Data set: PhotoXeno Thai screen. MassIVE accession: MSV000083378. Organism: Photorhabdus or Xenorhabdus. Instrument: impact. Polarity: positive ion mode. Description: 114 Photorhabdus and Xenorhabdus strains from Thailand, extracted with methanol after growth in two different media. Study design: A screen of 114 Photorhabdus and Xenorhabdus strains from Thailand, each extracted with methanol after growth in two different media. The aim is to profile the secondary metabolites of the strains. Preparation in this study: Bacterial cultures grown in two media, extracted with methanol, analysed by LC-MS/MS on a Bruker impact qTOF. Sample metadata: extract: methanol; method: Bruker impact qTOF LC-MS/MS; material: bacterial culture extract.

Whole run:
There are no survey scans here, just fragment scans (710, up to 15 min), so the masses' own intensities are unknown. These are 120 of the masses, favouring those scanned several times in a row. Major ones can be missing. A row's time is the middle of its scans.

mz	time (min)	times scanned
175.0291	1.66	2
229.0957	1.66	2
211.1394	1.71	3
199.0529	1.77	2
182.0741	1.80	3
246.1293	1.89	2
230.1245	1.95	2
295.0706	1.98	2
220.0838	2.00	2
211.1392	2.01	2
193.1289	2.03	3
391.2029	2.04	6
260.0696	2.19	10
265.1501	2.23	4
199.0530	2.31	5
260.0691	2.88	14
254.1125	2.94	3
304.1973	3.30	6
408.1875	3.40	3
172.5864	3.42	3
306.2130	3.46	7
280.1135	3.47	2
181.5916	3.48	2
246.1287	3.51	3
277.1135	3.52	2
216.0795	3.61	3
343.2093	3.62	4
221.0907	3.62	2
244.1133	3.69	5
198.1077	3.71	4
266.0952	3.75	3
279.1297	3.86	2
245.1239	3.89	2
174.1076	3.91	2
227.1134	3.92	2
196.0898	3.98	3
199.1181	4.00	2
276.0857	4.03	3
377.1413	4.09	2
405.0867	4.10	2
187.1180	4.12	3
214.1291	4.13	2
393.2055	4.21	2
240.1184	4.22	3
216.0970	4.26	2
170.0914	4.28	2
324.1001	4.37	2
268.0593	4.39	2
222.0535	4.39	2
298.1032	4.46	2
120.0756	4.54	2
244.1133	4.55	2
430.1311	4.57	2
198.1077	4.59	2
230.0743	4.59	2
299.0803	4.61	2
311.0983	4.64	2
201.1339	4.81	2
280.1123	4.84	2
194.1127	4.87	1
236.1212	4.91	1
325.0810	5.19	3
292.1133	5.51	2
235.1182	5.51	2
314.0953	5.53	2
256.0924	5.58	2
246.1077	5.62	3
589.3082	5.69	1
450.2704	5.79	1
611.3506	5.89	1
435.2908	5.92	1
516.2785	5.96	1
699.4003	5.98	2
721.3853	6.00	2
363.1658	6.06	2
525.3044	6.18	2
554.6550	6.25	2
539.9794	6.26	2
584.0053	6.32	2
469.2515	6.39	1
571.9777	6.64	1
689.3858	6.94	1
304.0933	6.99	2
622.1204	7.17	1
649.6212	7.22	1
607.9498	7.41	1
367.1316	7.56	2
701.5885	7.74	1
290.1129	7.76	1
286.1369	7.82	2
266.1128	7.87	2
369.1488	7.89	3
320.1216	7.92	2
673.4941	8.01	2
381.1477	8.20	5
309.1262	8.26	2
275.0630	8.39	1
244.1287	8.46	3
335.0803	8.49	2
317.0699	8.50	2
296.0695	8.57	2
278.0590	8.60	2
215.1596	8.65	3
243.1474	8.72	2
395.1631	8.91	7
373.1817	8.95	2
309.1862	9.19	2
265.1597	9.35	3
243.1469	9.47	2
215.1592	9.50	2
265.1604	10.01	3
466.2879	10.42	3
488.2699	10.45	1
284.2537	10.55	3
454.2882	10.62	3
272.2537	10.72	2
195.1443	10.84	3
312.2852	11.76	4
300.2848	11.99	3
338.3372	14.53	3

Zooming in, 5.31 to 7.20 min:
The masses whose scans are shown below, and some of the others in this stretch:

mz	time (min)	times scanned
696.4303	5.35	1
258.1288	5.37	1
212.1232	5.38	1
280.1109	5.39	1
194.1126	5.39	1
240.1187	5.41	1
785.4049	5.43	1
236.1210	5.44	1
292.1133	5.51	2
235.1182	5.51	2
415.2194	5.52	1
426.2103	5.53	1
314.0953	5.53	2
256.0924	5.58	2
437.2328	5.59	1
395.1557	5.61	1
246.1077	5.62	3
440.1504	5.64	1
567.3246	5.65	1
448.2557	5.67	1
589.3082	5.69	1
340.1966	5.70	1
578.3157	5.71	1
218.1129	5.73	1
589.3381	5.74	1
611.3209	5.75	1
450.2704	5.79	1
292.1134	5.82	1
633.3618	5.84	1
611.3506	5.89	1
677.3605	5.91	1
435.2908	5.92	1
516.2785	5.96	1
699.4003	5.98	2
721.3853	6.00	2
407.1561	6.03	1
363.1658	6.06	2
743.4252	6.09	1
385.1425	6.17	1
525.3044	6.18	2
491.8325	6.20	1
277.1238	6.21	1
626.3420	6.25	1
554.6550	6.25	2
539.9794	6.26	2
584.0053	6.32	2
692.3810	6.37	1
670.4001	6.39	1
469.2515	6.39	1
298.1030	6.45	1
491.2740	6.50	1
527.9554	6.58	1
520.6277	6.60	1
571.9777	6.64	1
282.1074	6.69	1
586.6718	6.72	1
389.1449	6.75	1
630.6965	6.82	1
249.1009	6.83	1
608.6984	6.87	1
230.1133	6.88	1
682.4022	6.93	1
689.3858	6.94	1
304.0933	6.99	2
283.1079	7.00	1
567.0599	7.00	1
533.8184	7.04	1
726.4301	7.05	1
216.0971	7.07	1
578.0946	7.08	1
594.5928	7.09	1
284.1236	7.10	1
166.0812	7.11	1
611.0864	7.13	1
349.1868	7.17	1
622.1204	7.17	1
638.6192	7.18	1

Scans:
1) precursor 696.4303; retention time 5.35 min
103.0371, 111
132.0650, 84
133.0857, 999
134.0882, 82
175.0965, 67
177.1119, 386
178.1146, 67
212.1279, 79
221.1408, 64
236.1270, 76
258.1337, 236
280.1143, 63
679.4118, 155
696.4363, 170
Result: Tentative composition C30H66NO16+. Class: Organooxygen compounds.
Peaks: 103.0371 C4H7O3+ | 133.0857 C6H13O3+ | 175.0965 C8H15O4+ | 177.1119 C8H17O4+ | 212.1279 C11H18NO3+ | 236.1270 C13H18NO3+ | 258.1337 C12H20NO5+ | 280.1143 C14H18NO5+ | 679.4118 C30H63O16+ loss of NH3 | 696.4363 C30H66NO16+ (precursor)

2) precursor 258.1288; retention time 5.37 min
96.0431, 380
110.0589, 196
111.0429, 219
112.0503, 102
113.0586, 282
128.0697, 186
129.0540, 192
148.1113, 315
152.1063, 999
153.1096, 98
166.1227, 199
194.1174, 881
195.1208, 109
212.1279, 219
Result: C12H20NO5+; most likely C12H19NO5 as [M+H]+. No structure assigned.
Peaks: 96.0431 C5H6NO+ loss of C7H14O4 | 110.0589 C6H8NO+ loss of C6H12O4 | 111.0429 C6H7O2+ loss of C6H13NO3 | 113.0586 C6H9O2+ loss of C6H11NO3 | 128.0697 C6H10NO2+ loss of C6H10O3 | 129.0540 C6H9O3+ loss of C6H11NO2 | 148.1113 C10H14N+ loss of C2H6O5 | 152.1063 C9H14NO+ loss of C3H6O4 | 166.1227 C10H16NO+ loss of C2H4O4 | 194.1174 C11H16NO2+ loss of CH2O2 + H2O | 212.1279 C11H18NO3+ loss of CH2O2

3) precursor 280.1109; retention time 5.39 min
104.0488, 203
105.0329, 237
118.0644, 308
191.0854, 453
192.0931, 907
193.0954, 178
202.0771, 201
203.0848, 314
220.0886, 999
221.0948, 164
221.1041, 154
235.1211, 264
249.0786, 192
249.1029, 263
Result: Comes out with scan 2, and the two masses fit one molecule, C12H19NO5, as [M+H]+ there and [M+Na]+ here. So this ion is probably C12H19NNaO5+.

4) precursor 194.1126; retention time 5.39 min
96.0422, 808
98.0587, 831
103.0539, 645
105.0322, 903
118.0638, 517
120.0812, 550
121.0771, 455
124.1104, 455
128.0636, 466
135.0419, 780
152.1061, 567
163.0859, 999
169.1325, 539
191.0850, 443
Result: Formula: undetermined. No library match.

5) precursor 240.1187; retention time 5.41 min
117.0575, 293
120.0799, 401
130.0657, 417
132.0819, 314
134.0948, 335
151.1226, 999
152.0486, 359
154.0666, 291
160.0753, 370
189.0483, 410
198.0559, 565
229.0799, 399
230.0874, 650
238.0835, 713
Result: By mass alone: 151.1226 C9H15N2+. Formula: undetermined. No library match.

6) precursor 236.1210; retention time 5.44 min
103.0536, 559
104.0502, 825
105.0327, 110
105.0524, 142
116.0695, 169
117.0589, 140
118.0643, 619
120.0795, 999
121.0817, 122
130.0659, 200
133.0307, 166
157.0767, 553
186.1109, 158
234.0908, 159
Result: By mass alone: 116.0695 C5H10NO2+. Candidate ion formulas, none certain: C12H18N3S+, score 0.25. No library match.

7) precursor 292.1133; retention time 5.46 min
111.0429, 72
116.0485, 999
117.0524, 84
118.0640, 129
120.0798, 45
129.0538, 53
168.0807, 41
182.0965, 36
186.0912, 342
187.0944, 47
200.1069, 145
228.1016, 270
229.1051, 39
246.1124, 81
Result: C15H18NO5+; most likely C15H17NO5 as [M+H]+. No structure assigned.
Peaks: 111.0429 C6H7O2+ loss of C9H11NO3 | 116.0485 C8H6N+ loss of C7H12O5 | 118.0640 C8H8N+ loss of C7H10O5 | 120.0798 C8H10N+ loss of C7H8O5 | 129.0538 C6H9O3+ loss of C9H9NO2 | 168.0807 C12H10N+ loss of C3H8O5 | 186.0912 C12H12NO+ loss of C3H6O4 | 200.1069 C13H14NO+ loss of C2H4O4 | 228.1016 C14H14NO2+ loss of CH2O2 + H2O | 246.1124 C14H16NO3+ loss of CH2O2

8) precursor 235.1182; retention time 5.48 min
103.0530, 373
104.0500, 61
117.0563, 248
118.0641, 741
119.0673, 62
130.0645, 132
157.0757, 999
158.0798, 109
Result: Tentative composition C16H15N2+.
Peaks: 103.0530 C8H7+ loss of C8H8N2 | 104.0500 C7H6N+ loss of C9H9N | 118.0641 C8H8N+ loss of C8H7N | 130.0645 C9H8N+ loss of C7H7N | 157.0757 C10H9N2+ loss of C6H6

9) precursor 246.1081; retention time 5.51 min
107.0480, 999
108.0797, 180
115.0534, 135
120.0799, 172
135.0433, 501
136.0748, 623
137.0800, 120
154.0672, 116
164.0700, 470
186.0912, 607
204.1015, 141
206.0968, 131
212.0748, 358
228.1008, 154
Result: Composition C12H17NNaO3+; not identified further.
Peaks: 107.0480 C7H7O+ loss of C5H10NNaO2 | 108.0797 C7H10N+ loss of C5H7NaO3 | 115.0534 C9H7+ | 120.0799 C8H10N+ loss of C4H7NaO3 | 135.0433 C8H7O2+ loss of C4H10NNaO | 136.0748 C8H10NO+ loss of C4H7NaO2 | 164.0700 C9H10NO2+ loss of C3H7NaO | 186.0912 C12H12NO+ | 204.1015 C12H14NO2+ | 228.1008 C12H15NNaO2+ loss of H2O

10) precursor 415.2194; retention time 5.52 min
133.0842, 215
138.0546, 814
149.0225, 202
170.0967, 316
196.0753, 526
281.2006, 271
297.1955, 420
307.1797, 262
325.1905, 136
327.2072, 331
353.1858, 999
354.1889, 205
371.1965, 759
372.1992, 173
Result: Tentative composition C23H31N2O5+.
Peaks: 138.0546 C7H8NO2+ | 149.0225 C8H5O3+ | 170.0967 C12H12N+ | 196.0753 C13H10NO+ | 281.2006 C19H25N2+ loss of C4H6O5 | 297.1955 C19H25N2O+ loss of C4H6O4 | 307.1797 C20H23N2O+ loss of C3H8O4 | 325.1905 C20H25N2O2+ loss of C3H6O3 | 327.2072 C20H27N2O2+ loss of C3H4O3 | 353.1858 C21H25N2O3+ loss of C2H6O2 | 371.1965 C21H27N2O4+ loss of C2H4O

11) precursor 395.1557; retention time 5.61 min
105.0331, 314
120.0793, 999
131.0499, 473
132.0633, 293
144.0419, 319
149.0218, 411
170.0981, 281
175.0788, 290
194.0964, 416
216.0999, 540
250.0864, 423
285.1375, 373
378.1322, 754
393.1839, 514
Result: Tentative composition C22H23N2O5+.
Ranked candidates for C22H22N2O5 [M+H]+: 0.21 COC(=O)C1(CO)NC(c2ccc(C)cc2)C2C(=O)N(c3ccccc3)C(=O)C21 | 0.05 COC(=O)C1(CO)NC(c2ccccc2C)C2C(=O)N(c3ccccc3)C(=O)C21 | 0.74 none of these
Peaks: 105.0331 C7H5O+ | 120.0793 C8H10N+ | 131.0499 C9H7O+ | 132.0633 C5H10NO3+ | 144.0419 C9H6NO+ | 149.0218 C8H5O3+ | 194.0964 C14H12N+ | 216.0999 C13H14NO2+ loss of C9H9NO3 | 250.0864 C16H12NO2+ loss of C6H11NO3 | 285.1375 C20H17N2+ loss of C2H6O5 | 378.1322 C22H20NO5+ loss of NH3

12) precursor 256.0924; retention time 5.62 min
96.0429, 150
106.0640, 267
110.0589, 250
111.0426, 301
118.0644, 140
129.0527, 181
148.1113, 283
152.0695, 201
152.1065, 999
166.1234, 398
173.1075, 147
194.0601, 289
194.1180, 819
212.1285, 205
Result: Formula: undetermined. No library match.

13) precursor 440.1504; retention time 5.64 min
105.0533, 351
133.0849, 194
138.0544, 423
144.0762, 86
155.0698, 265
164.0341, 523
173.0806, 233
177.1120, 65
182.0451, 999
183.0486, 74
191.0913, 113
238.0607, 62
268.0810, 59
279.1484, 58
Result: By mass alone: 105.0533 C4H9O3+. Candidate ion formulas, none certain: C19H26N3O7S+, score 0.16. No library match.

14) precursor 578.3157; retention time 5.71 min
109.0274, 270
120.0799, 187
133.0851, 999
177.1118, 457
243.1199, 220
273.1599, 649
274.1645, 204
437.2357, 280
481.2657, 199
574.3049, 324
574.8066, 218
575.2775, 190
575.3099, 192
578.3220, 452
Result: Candidate ion formulas, none certain: C27H48NO12+, score 0.11. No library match.

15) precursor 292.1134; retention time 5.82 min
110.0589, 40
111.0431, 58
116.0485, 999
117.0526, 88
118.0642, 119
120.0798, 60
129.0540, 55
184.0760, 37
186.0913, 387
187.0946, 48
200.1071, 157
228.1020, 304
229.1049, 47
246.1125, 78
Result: Candidate ion formulas, none certain: C15H18NO5+, score 0.31. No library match.

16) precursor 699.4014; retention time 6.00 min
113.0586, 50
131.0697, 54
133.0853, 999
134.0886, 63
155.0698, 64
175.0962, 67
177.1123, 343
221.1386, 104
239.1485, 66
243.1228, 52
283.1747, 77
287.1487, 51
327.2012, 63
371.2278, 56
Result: Candidate ion formulas, none certain: C40H59O10+, score 0.10. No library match.

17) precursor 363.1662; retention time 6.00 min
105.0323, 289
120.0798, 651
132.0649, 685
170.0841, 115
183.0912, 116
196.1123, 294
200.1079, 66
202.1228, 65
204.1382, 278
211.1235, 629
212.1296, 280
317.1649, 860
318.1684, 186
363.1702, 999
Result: Candidate ion formulas, none certain: C22H23N2O3+, score 0.43. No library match.

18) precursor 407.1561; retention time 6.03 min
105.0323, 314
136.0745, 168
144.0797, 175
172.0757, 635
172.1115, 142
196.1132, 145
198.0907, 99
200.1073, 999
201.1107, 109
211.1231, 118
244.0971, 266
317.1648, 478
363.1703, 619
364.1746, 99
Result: Tentative composition C23H23N2O5+.
Ranked candidates for C23H22N2O5 [M+H]+: 0.11 Cc1oc(-c2ccccc2)nc1CCCOc1ccc(CC2C(=O)NOC2=O)cc1 (in silico) | 0.05 Cc1oc(-c2ccccc2)nc1CCCOc1ccc(CC2OC(=O)NC2=O)cc1 | 0.84 none of these
Peaks: 105.0323 C7H5O+ | 136.0745 C8H10NO+ | 172.0757 C11H10NO+ | 172.1115 C12H14N+ | 196.1132 C14H14N+ | 198.0907 C13H12NO+ | 200.1073 C13H14NO+ | 211.1231 C14H15N2+ loss of C9H8O5 | 244.0971 C14H14NO3+ loss of C9H9NO2 | 317.1648 C21H21N2O+ loss of C2H2O4 | 363.1703 C22H23N2O3+ loss of CO2

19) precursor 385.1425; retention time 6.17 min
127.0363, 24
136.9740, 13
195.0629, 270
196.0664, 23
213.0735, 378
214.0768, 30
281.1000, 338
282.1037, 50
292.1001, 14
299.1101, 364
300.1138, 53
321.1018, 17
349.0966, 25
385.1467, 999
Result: Likely CC(O)CC(=O)OC(C)CC(=O)OC(C)CC(=O)OC(C)CC(=O)O (C16H26O9, [M+Na]+). Class: Carboxylic acids and derivatives.
Ranked candidates for C16H26O9 [M+Na]+: 0.78 CC(O)CC(=O)OC(C)CC(=O)OC(C)CC(=O)OC(C)CC(=O)O | 0.22 none of these
Peaks: 127.0363 C4H8NaO3+ | 385.1467 C16H26NaO9+ (precursor)

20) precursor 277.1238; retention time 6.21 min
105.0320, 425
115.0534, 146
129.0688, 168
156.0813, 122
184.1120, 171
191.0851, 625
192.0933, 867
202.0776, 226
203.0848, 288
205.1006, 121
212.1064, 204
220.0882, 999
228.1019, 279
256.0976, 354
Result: Likely calcium adduct ion: CaC12H26O2Cl+.

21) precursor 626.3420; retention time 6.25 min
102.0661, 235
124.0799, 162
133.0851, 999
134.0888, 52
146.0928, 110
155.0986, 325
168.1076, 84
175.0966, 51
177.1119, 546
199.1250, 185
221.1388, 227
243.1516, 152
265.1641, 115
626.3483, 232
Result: Tentative composition C30H53NNaO11+. This ion alone may not settle the call.
Peaks: 133.0851 C6H13O3+ | 146.0928 C8H13NNa+ | 175.0966 C8H15O4+ | 177.1119 C8H17O4+ | 221.1388 C10H21O5+ | 265.1641 C12H25O6+ | 626.3483 C30H53NNaO11+ (precursor)

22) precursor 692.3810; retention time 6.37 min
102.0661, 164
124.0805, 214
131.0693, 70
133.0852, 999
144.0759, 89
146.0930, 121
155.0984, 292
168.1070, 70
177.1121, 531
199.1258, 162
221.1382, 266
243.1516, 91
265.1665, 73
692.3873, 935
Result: Tentative composition C33H58NO14+. A better scan would help confirm this.
Peaks: 131.0693 C6H11O3+ | 133.0852 C6H13O3+ | 177.1121 C8H17O4+ | 221.1382 C10H21O5+ | 692.3873 C33H58NO14+ (precursor)

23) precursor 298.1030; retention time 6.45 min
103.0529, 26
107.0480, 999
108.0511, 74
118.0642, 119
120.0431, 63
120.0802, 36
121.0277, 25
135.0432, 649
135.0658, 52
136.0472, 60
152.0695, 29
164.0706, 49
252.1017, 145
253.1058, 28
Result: Candidate ion formulas, none certain: C17H16NO4+, score 0.16; C12H16N3O6+, score 0.09. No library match.

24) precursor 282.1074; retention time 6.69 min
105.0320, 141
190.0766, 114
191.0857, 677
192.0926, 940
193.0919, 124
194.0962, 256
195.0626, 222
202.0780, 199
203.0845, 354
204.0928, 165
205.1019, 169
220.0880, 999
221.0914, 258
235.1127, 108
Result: Likely calcium adduct ion: CaC12H22N2OS+.

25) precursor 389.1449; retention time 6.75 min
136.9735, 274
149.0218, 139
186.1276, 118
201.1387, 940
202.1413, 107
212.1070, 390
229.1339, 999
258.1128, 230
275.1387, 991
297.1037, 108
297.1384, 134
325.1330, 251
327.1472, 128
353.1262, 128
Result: Likely iron adduct ion: FeC16H31NO6+. A better scan would help confirm this.

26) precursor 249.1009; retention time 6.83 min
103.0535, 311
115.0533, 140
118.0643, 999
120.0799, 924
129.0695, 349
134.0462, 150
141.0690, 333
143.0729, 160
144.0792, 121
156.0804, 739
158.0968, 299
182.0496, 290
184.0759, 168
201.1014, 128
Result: Candidate ion formulas, none certain: C16H13N2O+, score 0.82. The first would be C16H12N2O as [M+H]+. Assuming C16H13N2O+: peaks explained: 184.0759 C12H10NO+, 156.0804 C11H10N+, 141.0690 C11H9+, 129.0695 C10H9+, 118.0643 C8H8N+, 115.0533 C9H7+, 103.0535 C8H7+. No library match.

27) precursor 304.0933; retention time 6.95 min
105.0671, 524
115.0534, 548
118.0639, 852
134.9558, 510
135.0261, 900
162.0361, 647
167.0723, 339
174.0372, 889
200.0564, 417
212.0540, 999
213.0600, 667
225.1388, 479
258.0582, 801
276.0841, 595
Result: Formula: undetermined. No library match.

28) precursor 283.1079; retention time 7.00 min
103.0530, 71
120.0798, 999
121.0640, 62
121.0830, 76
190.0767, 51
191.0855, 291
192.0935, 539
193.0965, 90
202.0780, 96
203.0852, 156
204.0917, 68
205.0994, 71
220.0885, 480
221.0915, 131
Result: Reads as metal adduct ion.

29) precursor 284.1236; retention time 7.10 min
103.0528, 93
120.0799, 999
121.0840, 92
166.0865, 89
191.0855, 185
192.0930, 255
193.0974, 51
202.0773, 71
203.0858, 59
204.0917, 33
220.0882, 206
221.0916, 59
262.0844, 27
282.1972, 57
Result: Likely calcium adduct ion: CaC12H24N2OS+.

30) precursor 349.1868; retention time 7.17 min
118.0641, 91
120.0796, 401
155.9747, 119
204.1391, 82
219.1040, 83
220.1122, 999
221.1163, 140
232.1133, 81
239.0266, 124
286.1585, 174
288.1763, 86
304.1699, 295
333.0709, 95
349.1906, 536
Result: Tentative composition C22H25N2O2+.
Peaks: 118.0641 C8H8N+ | 120.0796 C8H10N+ | 204.1391 C13H18NO+ loss of C9H7NO | 220.1122 C16H14N+ loss of C6H11NO2 | 232.1133 C17H14N+ loss of C5H11NO2 | 286.1585 C21H20N+ loss of CH5NO2 | 288.1763 C21H22N+ loss of CH3NO2 | 304.1699 C21H22NO+ loss of CH3NO | 349.1906 C22H25N2O2+ (precursor)

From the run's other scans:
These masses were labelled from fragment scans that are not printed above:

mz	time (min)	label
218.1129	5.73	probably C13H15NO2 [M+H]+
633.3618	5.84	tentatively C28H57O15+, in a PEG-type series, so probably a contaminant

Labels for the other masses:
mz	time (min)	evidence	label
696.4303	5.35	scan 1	tentatively C30H66NO16+
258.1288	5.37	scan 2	probably C12H19NO5 [M+H]+
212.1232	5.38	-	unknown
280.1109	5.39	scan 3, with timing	probably [M+Na]+ of the molecule that gives 258.1288 (C12H19NO5)
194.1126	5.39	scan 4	unknown
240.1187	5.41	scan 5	unknown
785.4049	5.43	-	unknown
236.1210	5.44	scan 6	unknown
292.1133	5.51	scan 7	probably C15H17NO5 [M+H]+
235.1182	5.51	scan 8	tentatively C16H15N2+
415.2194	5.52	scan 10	tentatively C23H31N2O5+
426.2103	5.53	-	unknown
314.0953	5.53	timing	probably [M+Na]+ of the molecule that gives 292.1133 (C15H17NO5)
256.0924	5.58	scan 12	unknown
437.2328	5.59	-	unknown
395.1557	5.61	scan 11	tentatively C22H23N2O5+
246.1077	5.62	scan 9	C12H17NNaO3+
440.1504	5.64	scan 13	unknown
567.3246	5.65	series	likely an ethoxylated polymer, in a series with steps of C2H4O
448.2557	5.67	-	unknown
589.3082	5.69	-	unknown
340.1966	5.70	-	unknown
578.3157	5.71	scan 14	unknown
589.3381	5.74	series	likely an ethoxylated polymer, in a series with steps of C2H4O
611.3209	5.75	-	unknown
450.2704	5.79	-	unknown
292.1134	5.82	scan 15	unknown
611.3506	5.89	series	likely an ethoxylated polymer, in a series with steps of C2H4O
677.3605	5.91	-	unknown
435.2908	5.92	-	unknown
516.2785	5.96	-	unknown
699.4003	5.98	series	likely an ethoxylated polymer, in a series with steps of C2H4O
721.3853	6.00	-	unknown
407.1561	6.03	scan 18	tentatively C23H23N2O5+
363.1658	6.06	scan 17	unknown
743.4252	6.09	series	likely an ethoxylated polymer, in a series with steps of C2H4O
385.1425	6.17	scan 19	likely CC(O)CC(=O)OC(C)CC(=O)OC(C)CC(=O)OC(C)CC(=O)O, C16H26O9 [M+Na]+
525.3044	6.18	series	likely an ethoxylated polymer, in a series with steps of C2H4O
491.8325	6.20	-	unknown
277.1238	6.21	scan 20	probably a calcium adduct ion
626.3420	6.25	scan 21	tentatively C30H53NNaO11+
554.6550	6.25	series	likely an ethoxylated polymer, in a series with steps of C2H4O
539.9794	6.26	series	likely an ethoxylated polymer, in a series with steps of C2H4O
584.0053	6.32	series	likely an ethoxylated polymer, in a series with steps of C2H4O
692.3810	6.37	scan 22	tentatively C33H58NO14+
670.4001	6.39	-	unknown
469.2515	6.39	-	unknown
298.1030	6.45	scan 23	unknown
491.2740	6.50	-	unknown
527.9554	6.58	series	likely an ethoxylated polymer, in a series with steps of C2H4O
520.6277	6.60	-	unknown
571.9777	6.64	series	likely an ethoxylated polymer, in a series with steps of C2H4O
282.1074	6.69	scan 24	probably a calcium adduct ion
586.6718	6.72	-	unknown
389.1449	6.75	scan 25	probably an iron adduct ion
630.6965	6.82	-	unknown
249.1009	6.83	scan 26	unknown
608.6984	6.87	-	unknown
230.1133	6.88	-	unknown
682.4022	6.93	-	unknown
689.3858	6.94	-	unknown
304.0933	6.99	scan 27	unknown
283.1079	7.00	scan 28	probably a metal adduct ion
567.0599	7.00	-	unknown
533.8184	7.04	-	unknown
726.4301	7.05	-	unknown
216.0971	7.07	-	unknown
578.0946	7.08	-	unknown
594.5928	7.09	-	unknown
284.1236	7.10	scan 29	probably a calcium adduct ion
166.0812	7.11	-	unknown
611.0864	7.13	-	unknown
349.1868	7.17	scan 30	tentatively C22H25N2O2+
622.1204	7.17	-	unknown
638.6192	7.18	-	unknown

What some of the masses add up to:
- At 5.37 min, 2 masses probably come from one molecule, C12H19NO5: 258.1288 [M+H]+ and 280.1109 [M+Na]+.
- At 5.51 min, 2 masses probably come from one molecule, C15H17NO5: 292.1133 [M+H]+ and 314.0953 [M+Na]+.